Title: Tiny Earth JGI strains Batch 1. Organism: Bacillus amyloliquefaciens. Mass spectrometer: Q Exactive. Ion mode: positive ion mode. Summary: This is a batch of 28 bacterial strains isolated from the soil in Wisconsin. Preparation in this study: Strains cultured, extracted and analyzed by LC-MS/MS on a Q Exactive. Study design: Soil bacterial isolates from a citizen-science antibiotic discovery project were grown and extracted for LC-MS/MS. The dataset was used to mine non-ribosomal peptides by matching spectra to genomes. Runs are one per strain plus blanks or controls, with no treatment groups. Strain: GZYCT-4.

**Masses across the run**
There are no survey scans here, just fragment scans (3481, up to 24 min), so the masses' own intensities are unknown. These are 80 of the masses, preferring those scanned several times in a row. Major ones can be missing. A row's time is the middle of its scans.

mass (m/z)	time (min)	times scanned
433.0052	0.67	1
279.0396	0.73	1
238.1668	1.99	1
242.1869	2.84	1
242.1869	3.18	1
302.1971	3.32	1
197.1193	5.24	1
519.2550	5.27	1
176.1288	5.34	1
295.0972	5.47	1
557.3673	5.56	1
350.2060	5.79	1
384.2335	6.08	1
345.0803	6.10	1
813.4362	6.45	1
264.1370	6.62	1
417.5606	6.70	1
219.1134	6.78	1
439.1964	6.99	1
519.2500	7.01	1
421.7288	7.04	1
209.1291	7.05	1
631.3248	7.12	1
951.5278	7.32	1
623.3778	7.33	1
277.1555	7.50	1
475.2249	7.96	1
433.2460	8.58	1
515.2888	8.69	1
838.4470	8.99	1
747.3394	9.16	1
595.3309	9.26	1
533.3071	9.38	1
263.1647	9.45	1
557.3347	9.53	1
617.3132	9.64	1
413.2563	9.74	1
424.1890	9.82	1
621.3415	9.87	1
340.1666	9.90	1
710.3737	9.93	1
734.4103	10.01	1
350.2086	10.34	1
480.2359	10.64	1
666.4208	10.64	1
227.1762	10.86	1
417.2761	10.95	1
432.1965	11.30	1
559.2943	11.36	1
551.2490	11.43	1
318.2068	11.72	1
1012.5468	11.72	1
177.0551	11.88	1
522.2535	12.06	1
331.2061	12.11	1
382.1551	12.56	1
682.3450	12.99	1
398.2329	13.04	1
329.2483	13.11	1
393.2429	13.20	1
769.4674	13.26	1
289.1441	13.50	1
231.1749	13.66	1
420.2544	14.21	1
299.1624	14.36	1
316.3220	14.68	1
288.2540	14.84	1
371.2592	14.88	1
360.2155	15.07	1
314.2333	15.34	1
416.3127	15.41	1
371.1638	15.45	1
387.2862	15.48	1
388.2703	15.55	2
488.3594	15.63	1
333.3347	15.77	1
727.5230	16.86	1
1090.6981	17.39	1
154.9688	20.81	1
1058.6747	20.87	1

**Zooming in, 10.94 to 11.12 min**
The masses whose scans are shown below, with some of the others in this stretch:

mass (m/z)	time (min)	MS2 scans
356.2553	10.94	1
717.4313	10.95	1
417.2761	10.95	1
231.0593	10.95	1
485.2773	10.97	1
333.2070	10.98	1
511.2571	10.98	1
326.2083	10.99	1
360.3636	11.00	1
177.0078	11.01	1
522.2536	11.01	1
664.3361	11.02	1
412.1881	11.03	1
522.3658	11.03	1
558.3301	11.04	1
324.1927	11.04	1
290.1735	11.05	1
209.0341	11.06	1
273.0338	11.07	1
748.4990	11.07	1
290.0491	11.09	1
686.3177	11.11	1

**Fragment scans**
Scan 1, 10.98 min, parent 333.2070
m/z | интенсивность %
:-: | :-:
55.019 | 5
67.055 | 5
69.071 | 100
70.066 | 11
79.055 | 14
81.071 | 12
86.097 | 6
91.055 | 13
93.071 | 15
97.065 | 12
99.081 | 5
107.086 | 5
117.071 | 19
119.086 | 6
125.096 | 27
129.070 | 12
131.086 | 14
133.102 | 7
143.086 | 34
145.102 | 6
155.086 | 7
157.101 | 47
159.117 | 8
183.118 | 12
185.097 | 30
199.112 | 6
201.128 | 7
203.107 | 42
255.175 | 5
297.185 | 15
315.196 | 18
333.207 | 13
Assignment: Losses from the precursor: H2O to 315.196. By mass alone: 159.117 C12H15+, 157.101 C12H13+, 155.086 C12H11+, 145.102 C11H13+, 143.086 C11H11+, 133.102 C10H13+, 131.086 C10H11+, 129.070 C10H9+, 125.096 C8H13O+, 119.086 C9H11+, 117.071 C9H9+, 97.065 C6H9O+, 91.055 C7H7+, 81.071 C6H9+.

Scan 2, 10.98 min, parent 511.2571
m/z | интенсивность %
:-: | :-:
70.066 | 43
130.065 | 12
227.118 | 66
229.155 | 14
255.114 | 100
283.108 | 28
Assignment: C27H35N4O6+; most likely C27H34N4O6 as [M+H]+. No structure assigned.
Peak assignments: 70.066: C4H8N+ | 130.065: C9H8N+ | 227.118: C14H15N2O+ | 229.155: C11H21N2O3+ | 255.114: C15H15N2O2+ | 283.108: C16H15N2O3+

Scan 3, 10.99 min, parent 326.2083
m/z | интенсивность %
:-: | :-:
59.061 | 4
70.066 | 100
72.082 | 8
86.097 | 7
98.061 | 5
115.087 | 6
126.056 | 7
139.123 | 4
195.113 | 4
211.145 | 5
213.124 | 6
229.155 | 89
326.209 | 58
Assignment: [M+H]+ of C16H27N3O4; a weak lead is Pro-Pro-Ile, CCC(C)C(NC(=O)C1CCCN1C(=O)C1CCCN1)C(=O)O or something close to it.
Candidates for C16H27N3O4 [M+H]+, with the chance of each: 5% Pro-Pro-Ile, CCC(C)C(NC(=O)C1CCCN1C(=O)C1CCCN1)C(=O)O | 5% Pro-Pro-Leu, CC(C)CC(NC(=O)C1CCCN1C(=O)C1CCCN1)C(=O)O | 90% something else
Peak assignments: 59.061: C2H7N2+ | 70.066: C4H8N+ | 72.082: C4H10N+ | 86.097: C5H12N+ | 98.061: C5H8NO+ | 115.087: C5H11N2O+ | 126.056: C6H8NO2+ | 139.123: C8H15N2+ | 195.113: C10H15N2O2+ | 211.145: C11H19N2O2+ | 213.124: C10H17N2O3+ | 229.155: C11H21N2O3+ loss of C5H7NO | 326.209: C16H28N3O4+ precursor

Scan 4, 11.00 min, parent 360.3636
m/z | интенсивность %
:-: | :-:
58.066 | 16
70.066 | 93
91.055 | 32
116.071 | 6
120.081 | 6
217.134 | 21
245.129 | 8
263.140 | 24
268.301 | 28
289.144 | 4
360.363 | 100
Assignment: Composition C25H46N+; not identified further. This scan alone may not settle the call.
Peak assignments: 58.066: C3H8N+ | 70.066: C4H8N+ | 91.055: C7H7+ | 120.081: C8H10N+ | 268.301: C18H38N+ loss of C7H8 | 360.363: C25H46N+ precursor

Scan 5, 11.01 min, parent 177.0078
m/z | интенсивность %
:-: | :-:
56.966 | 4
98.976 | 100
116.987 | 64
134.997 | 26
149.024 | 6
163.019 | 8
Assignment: Reads as calcium adduct ion (CaC4H9O5+).

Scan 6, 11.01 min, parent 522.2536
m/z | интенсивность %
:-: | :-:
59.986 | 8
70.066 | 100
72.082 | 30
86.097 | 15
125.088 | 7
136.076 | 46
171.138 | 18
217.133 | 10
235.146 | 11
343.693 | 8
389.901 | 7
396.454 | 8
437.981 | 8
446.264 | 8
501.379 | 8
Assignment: By mass alone: 171.138 C10H19O2+, 136.076 C8H10NO+.

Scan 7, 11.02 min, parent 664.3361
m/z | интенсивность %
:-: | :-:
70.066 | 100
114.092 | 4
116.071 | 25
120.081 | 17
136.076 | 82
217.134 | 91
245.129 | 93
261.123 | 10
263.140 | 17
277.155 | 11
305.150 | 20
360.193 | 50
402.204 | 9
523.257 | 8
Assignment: C35H46N5O8+; most likely C35H45N5O8 as [M+H]+. No structure assigned.
Candidates for C35H45N5O8 [M+H]+, with the chance of each: 13% CC(=O)NC(C(=O)NC(Cc1ccc(O)cc1)C(=O)N1CCCC1C(=O)NC(Cc1ccccc1)C(=O)N1CCCC1C(=O)O)C(C)C (in silico) | 87% something else
Peak assignments: 70.066: C4H8N+ | 114.092: C6H12NO+ | 116.071: C5H10NO2+ | 120.081: C8H10N+ | 136.076: C8H10NO+ | 217.134: C13H17N2O+ | 245.129: C14H17N2O2+ | 261.123: C12H15N5O2+• | 263.140: C14H19N2O3+ | 277.155: C15H21N2O3+ | 305.150: C16H21N2O4+ | 360.193: C19H26N3O4+ | 402.204: C21H28N3O5+ | 523.257: C28H35N4O6+

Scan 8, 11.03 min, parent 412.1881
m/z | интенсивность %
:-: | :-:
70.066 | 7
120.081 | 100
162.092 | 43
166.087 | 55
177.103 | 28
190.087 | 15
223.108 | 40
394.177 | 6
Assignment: C22H26N3O5+; most likely C22H25N3O5 as [M+H]+. No structure assigned.
Candidates for C22H25N3O5 [M+H]+, with the chance of each: 22% CC(=O)NC(Cc1ccccc1)C(=O)NCC(=O)NC(Cc1ccccc1)C(=O)O (in silico) | 78% something else
Peak assignments: 70.066: C4H8N+ | 120.081: C8H10N+ | 162.092: C10H12NO+ | 166.087: C9H12NO2+ | 177.103: C10H13N2O+ | 190.087: C11H12NO2+ | 223.108: C11H15N2O3+ | 394.177: C22H24N3O4+ loss of H2O

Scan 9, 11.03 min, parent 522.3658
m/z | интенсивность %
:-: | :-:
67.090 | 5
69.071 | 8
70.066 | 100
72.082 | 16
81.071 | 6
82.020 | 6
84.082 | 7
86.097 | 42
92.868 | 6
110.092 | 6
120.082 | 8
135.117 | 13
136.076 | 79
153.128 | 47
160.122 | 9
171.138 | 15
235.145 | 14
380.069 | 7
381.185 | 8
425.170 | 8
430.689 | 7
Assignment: By mass alone: 171.138 C10H19O2+, 153.128 C10H17O+, 136.076 C8H10NO+, 135.117 C10H15+, 120.082 C8H10N+, 86.097 C5H12N+, 84.082 C5H10N+, 81.071 C6H9+.

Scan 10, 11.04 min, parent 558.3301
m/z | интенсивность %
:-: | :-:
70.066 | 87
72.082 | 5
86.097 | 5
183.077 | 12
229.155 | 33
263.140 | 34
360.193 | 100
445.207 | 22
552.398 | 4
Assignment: [M+H]+ of C29H43N5O6; a weak lead is CC(C)C(N)C(=O)NC(C(=O)N1CCCC1C(=O)N1CCCC1C(=O)NC(Cc1ccccc1)C(=O)O)C(C)C or something close to it. Likely class: Polypeptides.
Peak assignments: 70.066: C4H8N+ | 72.082: C4H10N+ | 86.097: C5H12N+ | 183.077: C8H11N2O3+ | 229.155: C11H21N2O3+ | 263.140: C14H19N2O3+ | 360.193: C19H26N3O4+

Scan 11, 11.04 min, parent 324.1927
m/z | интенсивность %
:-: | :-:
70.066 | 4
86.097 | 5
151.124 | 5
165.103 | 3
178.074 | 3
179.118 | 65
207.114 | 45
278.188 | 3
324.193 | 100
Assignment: C16H26N3O4+; most likely C16H25N3O4 as [M+H]+. No structure assigned.
Peak assignments: 70.066: C4H8N+ | 86.097: C5H12N+ | 151.124: C9H15N2+ | 165.103: C9H13N2O+ | 179.118: C10H15N2O+ | 207.114: C11H15N2O2+ | 278.188: C15H24N3O2+ loss of CH2O2 | 324.193: C16H26N3O4+ precursor

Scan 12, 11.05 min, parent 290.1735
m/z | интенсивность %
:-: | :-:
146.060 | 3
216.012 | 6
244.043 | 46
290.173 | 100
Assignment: Composition C15H25NNaO3+; not identified further. Another ion of the same compound would help confirm this.

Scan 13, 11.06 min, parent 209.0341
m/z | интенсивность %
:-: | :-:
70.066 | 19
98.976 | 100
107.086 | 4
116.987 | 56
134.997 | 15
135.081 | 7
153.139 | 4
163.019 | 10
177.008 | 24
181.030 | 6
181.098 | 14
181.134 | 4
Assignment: Reads as calcium adduct ion (CaC6H12NO3Na+).

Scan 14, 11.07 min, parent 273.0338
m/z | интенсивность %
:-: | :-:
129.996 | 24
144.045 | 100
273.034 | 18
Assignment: Likely Indolokine A5, O=C(O)c1csc(C(=O)c2c[nH]c3ccccc23)n1 (C13H8N2O3S, [M+H]+).
Candidates for C13H8N2O3S [M+H]+, with the chance of each: 73% Indolokine A5, O=C(O)c1csc(C(=O)c2c[nH]c3ccccc23)n1 | 3% 1H-indole-3-carbonyl 1,3-thiazole-4-carboxylate, O=C(OC(=O)c1c[nH]c2ccccc12)c1cscn1 | 24% something else
Peak assignments: 129.996: C4H4NO2S+ from *c1nc(C(=O)O)cs1 | 144.045: C9H6NO+ from *C(=O)c1c[nH]c2ccccc12 | 273.034: C13H9N2O3S+ precursor

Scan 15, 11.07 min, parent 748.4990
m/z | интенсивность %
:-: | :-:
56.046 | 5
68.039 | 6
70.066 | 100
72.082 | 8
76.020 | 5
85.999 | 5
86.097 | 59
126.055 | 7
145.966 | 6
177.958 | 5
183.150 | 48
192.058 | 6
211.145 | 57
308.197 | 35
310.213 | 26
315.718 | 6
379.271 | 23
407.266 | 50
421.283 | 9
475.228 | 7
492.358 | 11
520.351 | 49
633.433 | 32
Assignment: C38H66N7O8+; most likely C38H65N7O8 as [M+H]+. No structure assigned.
Peak assignments: 70.066: C4H8N+ | 72.082: C4H10N+ | 86.097: C5H12N+ | 126.055: C6H8NO2+ | 183.150: C10H19N2O+ | 211.145: C11H19N2O2+ | 308.197: C16H26N3O3+ | 310.213: C16H28N3O3+ | 421.283: C22H37N4O4+ | 520.351: C27H46N5O5+

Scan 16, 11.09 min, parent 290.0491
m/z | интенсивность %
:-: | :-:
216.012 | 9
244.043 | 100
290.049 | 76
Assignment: C14H12NO4S+; most likely C14H11NO4S as [M+H]+. No structure assigned.
Peak assignments: 216.012: C11H6NO2S+ loss of C3H6O2 | 244.043: C13H10NO2S+ loss of CH2O2 | 290.049: C14H12NO4S+ precursor

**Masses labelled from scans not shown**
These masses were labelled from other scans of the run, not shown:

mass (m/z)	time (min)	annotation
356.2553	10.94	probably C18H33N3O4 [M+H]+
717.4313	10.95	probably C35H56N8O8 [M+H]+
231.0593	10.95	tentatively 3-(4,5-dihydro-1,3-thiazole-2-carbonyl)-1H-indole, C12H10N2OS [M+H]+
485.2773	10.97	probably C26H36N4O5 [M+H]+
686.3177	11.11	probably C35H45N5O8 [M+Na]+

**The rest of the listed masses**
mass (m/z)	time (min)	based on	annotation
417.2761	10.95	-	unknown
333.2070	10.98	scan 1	unknown
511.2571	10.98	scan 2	probably C27H34N4O6 [M+H]+
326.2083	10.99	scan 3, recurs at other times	tentatively Pro-Pro-Ile or an isomer, C16H27N3O4 [M+H]+ (perhaps background, or a peak's tail)
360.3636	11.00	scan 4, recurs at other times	probably C25H46N+ (perhaps background, or a peak's tail)
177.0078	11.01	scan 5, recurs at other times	probably a calcium adduct ion (perhaps background, or a peak's tail)
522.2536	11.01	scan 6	unknown
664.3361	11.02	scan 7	probably C35H45N5O8 [M+H]+
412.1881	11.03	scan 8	probably C22H25N3O5 [M+H]+
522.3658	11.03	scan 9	unknown
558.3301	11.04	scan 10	tentatively CC(C)C(N)C(=O)NC(C(=O)N1CCCC1C(=O)N1CCCC1C(=O)NC(Cc1ccccc1)C(=O)O)C(C)C or an isomer, C29H43N5O6 [M+H]+
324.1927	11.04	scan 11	probably C16H25N3O4 [M+H]+
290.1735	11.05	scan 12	probably C15H25NNaO3+
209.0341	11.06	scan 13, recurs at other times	probably a calcium adduct ion (perhaps background, or a peak's tail)
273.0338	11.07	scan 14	likely Indolokine A5, C13H8N2O3S [M+H]+
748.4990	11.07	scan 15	probably C38H65N7O8 [M+H]+
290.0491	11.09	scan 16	probably C14H11NO4S [M+H]+